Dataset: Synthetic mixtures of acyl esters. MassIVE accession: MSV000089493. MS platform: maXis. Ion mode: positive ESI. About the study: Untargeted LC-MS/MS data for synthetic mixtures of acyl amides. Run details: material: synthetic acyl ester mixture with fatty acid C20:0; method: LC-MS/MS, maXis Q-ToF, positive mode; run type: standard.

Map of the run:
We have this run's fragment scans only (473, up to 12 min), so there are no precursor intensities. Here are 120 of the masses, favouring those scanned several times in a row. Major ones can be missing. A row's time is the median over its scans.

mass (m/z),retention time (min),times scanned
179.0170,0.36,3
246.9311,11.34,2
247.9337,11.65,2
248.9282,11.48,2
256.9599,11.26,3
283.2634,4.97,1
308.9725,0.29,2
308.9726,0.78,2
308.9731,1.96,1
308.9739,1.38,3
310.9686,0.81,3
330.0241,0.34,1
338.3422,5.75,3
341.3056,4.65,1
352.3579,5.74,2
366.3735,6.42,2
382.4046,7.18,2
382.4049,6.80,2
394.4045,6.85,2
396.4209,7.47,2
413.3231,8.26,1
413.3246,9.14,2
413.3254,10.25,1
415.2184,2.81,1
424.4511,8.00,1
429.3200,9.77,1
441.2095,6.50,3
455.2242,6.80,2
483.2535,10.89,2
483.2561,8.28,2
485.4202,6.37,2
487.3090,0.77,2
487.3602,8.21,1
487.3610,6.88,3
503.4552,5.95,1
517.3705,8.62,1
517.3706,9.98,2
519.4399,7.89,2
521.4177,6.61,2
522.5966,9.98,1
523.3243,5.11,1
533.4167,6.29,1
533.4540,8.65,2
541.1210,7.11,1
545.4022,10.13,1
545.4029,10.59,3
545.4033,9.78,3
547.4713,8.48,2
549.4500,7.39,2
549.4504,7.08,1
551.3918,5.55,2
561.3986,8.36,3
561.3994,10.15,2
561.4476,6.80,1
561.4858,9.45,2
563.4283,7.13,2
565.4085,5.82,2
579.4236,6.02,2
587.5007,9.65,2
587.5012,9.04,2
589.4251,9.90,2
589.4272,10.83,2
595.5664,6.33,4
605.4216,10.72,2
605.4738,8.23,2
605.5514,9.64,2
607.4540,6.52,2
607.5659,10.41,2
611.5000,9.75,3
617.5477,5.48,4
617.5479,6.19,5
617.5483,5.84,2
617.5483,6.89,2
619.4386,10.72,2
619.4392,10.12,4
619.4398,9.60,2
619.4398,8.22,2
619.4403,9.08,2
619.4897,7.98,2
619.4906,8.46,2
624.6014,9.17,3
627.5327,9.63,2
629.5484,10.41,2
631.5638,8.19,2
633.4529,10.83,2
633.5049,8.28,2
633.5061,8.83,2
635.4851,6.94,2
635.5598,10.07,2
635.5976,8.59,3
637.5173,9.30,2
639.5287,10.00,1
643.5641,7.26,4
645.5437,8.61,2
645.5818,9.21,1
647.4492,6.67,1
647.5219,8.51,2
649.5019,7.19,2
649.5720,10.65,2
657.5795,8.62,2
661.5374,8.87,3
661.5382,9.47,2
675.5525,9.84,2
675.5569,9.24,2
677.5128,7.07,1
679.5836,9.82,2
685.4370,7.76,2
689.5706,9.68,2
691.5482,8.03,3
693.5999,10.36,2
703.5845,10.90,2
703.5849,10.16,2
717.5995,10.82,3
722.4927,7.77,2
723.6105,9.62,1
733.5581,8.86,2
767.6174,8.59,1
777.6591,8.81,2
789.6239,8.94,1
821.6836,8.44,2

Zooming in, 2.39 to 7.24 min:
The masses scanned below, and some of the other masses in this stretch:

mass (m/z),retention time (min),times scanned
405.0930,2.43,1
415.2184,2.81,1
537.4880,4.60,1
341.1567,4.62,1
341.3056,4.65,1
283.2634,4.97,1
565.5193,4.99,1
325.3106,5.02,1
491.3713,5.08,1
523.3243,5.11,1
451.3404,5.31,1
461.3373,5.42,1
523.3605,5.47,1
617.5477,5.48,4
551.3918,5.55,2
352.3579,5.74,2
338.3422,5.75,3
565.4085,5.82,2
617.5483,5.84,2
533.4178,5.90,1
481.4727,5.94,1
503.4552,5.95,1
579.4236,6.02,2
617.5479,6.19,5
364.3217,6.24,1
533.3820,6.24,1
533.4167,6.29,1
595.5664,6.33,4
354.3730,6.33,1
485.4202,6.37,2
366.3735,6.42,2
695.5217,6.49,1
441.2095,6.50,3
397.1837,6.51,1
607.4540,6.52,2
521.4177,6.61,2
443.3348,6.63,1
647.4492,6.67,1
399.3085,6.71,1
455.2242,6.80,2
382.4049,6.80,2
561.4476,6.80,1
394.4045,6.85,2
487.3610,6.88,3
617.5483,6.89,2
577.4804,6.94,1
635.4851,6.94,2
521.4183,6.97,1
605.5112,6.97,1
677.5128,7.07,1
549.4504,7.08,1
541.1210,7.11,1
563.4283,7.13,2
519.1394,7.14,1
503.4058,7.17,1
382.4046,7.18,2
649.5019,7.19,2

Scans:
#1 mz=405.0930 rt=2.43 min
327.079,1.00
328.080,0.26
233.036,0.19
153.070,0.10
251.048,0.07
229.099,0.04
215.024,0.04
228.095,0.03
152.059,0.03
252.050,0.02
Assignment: Formula candidates: C13H22N2NaO9S+, score 0.18.

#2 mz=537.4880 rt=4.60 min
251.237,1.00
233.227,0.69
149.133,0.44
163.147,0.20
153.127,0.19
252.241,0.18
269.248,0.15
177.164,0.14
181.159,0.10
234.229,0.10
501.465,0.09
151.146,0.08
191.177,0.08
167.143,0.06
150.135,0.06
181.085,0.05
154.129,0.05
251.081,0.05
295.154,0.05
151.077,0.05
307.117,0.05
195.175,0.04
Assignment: Tentative composition C34H65O4+. The call may need more than this one scan. (p = 0.75).
Annotated peaks:
  501.465: C34H61O2+
  269.248: C17H33O2+
  251.237: C17H31O+
  233.227: C17H29+
  195.175: C13H23O+
  181.159: C12H21O+
  181.085: C10H13O3+
  177.164: C13H21+
  167.143: C11H19O+
  153.127: C10H17O+
  149.133: C11H17+

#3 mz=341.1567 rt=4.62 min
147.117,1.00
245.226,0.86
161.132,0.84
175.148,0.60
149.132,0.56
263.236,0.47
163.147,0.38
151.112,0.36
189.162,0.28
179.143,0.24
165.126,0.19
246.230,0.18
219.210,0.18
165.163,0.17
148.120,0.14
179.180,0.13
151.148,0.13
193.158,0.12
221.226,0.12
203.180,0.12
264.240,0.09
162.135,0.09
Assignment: Small ions: 163.147 C12H19+, 161.132 C12H17+, 151.148 C11H19+, 151.112 C10H15O+, 149.132 C11H17+, 147.117 C11H15+.

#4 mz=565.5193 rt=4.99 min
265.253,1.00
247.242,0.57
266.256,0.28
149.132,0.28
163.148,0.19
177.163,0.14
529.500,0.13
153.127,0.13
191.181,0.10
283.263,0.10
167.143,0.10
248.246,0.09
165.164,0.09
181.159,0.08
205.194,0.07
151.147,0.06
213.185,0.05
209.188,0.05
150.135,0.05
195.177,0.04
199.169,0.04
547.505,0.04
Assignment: The ion is C36H69O4+. (p = 1.00). Class: Fatty Acyls.
Annotated peaks:
  547.505: C36H67O3+
  283.263: C18H35O2+
  265.253: C18H33O+
  247.242: C18H31+
  213.185: C13H25O2+
  205.194: C15H25+
  199.169: C12H23O2+
  181.159: C12H21O+
  177.163: C13H21+
  167.143: C11H19O+
  165.164: C12H21+
  163.148: C12H19+
  153.127: C10H17O+
  151.147: C11H19+
  149.132: C11H17+

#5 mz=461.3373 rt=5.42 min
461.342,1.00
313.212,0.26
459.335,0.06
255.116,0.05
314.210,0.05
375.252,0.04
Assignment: Formula candidates: C27H45N2O4+, score 0.55. Top candidate: [M+H]+ of C27H44N2O4. Under C27H45N2O4+: peaks explained: 375.252 C23H35O4+, 314.210 C20H28NO2+, 313.212 C16H29N2O4+.

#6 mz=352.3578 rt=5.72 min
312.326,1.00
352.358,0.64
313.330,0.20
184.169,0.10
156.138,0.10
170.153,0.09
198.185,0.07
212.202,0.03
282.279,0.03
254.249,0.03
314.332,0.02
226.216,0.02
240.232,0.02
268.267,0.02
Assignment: The ion is C23H46NO+. (p = 0.92).
Annotated peaks:
  352.358: precursor
  312.326: C20H42NO+
  198.185: C12H24NO+
  184.169: C11H22NO+
  170.153: C10H20NO+
  156.138: C9H18NO+

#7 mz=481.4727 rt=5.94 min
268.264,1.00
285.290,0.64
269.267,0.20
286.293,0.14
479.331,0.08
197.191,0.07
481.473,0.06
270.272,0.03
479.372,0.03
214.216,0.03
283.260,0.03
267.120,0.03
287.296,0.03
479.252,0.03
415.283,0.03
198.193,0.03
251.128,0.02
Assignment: Formula candidates: C30H61N2O2+, score 0.38.

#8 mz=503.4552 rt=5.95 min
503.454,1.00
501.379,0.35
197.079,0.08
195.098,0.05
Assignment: The ion is C30H60N2NaO2+. Another ion of the same compound would help confirm this.

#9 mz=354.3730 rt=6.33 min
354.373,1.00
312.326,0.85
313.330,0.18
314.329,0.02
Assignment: Likely formula C23H47NO ([M+H]+, ion C23H48NO+). (p = 0.95).
Annotated peaks:
  354.373: precursor
  312.326: C20H42NO+
Structure candidates for C23H47NO [M+H]+, most likely first:
  12% N,N-dimethylhenicosanamide, CCCCCCCCCCCCCCCCCCCCC(=O)N(C)C
  4% N-propan-2-ylicosanamide, CCCCCCCCCCCCCCCCCCCC(=O)NC(C)C
  84% something else

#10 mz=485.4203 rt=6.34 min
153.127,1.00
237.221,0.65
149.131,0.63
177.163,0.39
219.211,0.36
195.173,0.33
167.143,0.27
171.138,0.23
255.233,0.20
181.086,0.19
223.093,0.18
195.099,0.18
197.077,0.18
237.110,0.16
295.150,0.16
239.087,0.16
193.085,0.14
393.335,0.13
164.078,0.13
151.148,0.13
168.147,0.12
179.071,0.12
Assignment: The ion is C29H57O5+. (p = 0.90). Class: Fatty Acyls.
Annotated peaks:
  237.221: C16H29O+
  219.211: C16H27+
  181.086: C10H13O3+
  177.163: C13H21+
  171.138: C10H19O2+
  167.143: C11H19O+
  153.127: C10H17O+
  151.148: C11H19+

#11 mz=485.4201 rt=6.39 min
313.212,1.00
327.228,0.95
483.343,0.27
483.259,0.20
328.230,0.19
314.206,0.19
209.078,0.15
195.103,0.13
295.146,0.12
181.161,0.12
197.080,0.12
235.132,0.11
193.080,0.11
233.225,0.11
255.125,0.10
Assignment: Tentative composition C29H57O5+. A better scan would help confirm this. Some main peaks are unassigned, so the spectrum may be mixed.

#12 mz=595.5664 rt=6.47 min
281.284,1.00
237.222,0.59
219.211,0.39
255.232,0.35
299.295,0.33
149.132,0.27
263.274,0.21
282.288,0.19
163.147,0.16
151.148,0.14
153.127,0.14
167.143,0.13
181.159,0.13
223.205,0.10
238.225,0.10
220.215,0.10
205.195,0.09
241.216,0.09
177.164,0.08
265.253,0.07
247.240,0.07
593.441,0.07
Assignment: The ion is C38H75O4+. (p = 1.00). Class: Fatty Acyls.
Annotated peaks:
  299.295: C19H39O2+
  281.284: C19H37O+
  265.253: C18H33O+
  263.274: C19H35+
  255.232: C16H31O2+
  247.240: C18H31+
  241.216: C15H29O2+
  237.222: C16H29O+
  223.205: C15H27O+
  219.211: C16H27+
  205.195: C15H25+
  181.159: C12H21O+
  177.164: C13H21+
  167.143: C11H19O+
  163.147: C12H19+
  153.127: C10H17O+
  151.148: C11H19+
  149.132: C11H17+

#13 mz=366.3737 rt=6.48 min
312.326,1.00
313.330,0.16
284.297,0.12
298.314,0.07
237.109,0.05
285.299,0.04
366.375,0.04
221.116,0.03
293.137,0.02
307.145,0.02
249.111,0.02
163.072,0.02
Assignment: Tentative composition C24H48NO+. (p = 0.87).
Annotated peaks:
  366.375: precursor
  312.326: C20H42NO+

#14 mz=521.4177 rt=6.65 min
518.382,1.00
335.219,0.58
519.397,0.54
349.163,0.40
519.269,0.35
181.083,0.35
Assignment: Tentative composition C30H58NaO5+. Another ion of the same compound would help confirm this.

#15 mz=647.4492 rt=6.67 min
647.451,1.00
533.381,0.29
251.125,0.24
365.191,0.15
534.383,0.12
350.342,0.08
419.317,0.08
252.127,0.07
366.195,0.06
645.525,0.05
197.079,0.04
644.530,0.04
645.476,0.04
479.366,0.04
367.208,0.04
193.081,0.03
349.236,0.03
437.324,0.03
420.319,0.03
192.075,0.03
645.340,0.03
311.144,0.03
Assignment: Likely formula C36H64O8 ([M+Na]+, ion C36H64NaO8+). (p = 0.94).
Annotated peaks:
  647.451: precursor
  419.317: C26H43O4+
  367.208: C18H32NaO6+
  251.125: C12H20NaO4+
  197.079: C8H14NaO4+

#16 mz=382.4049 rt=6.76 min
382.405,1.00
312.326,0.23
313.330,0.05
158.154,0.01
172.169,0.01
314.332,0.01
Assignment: The ion is C25H52NO+. (p = 1.00). Class: Fatty Acyls.
Annotated peaks:
  382.405: precursor
  312.326: C20H42NO+
  158.154: C9H20NO+

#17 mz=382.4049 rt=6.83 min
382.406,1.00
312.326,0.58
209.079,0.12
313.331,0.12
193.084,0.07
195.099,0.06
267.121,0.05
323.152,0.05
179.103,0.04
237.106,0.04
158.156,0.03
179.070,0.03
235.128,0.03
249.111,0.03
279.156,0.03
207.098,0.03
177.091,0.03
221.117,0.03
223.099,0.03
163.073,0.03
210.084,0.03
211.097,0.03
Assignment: [M+H]+ of C25H51NO; probably amylamine-C20:0, CCCCCCCCCCCCCCCCCCCC(=O)NCCCCC or a near isomer. (p = 0.75).
Annotated peaks:
  382.406: precursor
  312.326: C20H42NO+
Structure candidates for C25H51NO [M+H]+, most likely first:
  22% amylamine-C20:0, CCCCCCCCCCCCCCCCCCCC(=O)NCCCCC
  78% something else

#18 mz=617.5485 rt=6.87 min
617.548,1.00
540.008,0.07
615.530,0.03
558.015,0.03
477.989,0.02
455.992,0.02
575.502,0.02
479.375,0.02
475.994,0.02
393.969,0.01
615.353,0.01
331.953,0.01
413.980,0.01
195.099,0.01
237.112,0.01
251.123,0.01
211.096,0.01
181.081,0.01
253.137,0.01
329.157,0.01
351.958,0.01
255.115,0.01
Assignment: Tentative composition C38H74NaO4+. A better scan would help confirm this.

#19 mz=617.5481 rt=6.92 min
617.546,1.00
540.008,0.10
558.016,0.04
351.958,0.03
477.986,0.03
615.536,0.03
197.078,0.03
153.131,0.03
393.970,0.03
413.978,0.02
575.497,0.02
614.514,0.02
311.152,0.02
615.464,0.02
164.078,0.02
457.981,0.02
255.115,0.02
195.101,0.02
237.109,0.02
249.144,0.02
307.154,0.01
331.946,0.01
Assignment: Tentative composition C38H74NaO4+.

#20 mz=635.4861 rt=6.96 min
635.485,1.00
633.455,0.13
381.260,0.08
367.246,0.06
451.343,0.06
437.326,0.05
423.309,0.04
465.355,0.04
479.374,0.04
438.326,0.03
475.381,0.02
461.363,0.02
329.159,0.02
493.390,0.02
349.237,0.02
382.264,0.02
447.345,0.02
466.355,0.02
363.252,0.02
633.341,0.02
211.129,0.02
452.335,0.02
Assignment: Tentative composition C36H68NaO7+. (p = 0.67).
Annotated peaks:
  635.485: precursor
  493.390: C30H53O5+
  479.374: C29H51O5+
  451.343: C27H47O5+
  447.345: C26H48NaO4+
  437.326: C26H45O5+
  381.260: C20H38NaO5+
  349.237: C21H33O4+
  211.129: C10H20NaO3+

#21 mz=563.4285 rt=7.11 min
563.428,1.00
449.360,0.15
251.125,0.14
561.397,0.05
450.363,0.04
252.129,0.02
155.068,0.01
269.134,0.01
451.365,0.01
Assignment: Likely formula C32H60O6 ([M+Na]+, ion C32H60NaO6+). (p = 0.76).
Annotated peaks:
  563.428: precursor
  251.125: C12H20NaO4+
  155.068: C6H12NaO3+

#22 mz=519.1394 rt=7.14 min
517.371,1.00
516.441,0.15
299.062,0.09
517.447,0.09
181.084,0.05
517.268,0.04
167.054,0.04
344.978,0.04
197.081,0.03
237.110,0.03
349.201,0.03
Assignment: Reads as siloxane background ion. A better scan would help confirm this. (p = 0.93)

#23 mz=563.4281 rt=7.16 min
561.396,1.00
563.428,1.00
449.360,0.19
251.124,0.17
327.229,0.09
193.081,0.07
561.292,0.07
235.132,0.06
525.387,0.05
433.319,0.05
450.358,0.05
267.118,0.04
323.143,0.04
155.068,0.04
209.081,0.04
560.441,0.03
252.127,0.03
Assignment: Tentative composition C32H60NaO6+. A better scan would help confirm this.

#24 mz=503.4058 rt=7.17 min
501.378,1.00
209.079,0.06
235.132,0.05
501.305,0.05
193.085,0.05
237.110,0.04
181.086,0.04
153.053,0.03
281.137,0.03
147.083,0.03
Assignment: Tentative composition C30H56NaO4+. A better scan would help confirm this. Some main peaks are unassigned, so the spectrum may be mixed.

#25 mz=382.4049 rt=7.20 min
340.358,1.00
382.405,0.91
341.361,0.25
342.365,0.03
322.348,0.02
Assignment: The ion is C25H52NO+. (p = 0.99). Class: Fatty Acyls.
Annotated peaks:
  382.405: precursor
  340.358: C22H46NO+
Structure candidates for C25H51NO [M+H]+, most likely first:
  16% N-propan-2-yldocosanamide, CCCCCCCCCCCCCCCCCCCCCC(=O)NC(C)C
  6% N-propyldocosanamide, CCCCCCCCCCCCCCCCCCCCCC(=O)NCCC
  78% something else

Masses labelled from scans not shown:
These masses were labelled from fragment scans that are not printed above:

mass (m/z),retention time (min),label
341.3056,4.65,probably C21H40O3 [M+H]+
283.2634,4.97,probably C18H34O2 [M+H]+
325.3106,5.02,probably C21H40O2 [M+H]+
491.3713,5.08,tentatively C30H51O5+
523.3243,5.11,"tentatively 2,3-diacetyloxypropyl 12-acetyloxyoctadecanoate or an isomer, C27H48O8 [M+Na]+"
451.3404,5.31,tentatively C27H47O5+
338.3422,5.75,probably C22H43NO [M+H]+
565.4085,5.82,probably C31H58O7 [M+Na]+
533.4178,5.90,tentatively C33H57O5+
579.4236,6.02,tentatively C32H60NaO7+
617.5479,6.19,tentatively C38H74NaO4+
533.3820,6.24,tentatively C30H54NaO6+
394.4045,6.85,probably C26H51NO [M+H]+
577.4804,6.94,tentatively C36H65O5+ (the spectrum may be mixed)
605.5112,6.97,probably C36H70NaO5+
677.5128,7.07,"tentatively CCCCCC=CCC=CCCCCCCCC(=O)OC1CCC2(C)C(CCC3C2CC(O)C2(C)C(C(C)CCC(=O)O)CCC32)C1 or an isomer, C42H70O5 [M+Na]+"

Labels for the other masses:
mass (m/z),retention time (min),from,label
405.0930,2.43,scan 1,unassigned
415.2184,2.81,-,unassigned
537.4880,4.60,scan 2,tentatively C34H65O4+
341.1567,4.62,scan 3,unassigned
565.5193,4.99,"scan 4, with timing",probably [2M+H]+ of the molecule that gives 283.2634 (C18H34O2)
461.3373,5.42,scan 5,unassigned
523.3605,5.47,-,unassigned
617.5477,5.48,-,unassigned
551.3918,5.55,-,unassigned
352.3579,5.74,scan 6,C23H46NO+
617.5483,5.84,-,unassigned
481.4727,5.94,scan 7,unassigned
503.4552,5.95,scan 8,probably C30H60N2NaO2+
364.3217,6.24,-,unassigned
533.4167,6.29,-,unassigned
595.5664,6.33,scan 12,C38H75O4+
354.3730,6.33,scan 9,probably C23H47NO [M+H]+
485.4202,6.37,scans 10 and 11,C29H57O5+
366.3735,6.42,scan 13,tentatively C24H48NO+
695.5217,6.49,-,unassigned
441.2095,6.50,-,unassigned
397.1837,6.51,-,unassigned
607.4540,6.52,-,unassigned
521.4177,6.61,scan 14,tentatively C30H58NaO5+
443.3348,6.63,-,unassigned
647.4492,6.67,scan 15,probably C36H64O8 [M+Na]+
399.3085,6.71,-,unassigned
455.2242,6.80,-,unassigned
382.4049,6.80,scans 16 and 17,"likely amylamine-C20:0 or an isomer, C25H51NO [M+H]+"
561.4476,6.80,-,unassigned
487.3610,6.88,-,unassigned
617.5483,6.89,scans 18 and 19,tentatively C38H74NaO4+
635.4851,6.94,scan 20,tentatively C36H68NaO7+
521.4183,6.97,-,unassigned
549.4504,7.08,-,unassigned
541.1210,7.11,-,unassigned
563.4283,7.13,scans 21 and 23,probably C32H60O6 [M+Na]+
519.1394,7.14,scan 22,probably a siloxane background ion
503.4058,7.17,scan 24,tentatively C30H56NaO4+ (the spectrum may be mixed)
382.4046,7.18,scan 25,C25H52NO+
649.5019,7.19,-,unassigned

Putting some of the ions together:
- At 4.97 min, 2 masses probably come from one molecule, C18H34O2: 283.2634 [M+H]+ and 565.5193 [2M+H]+.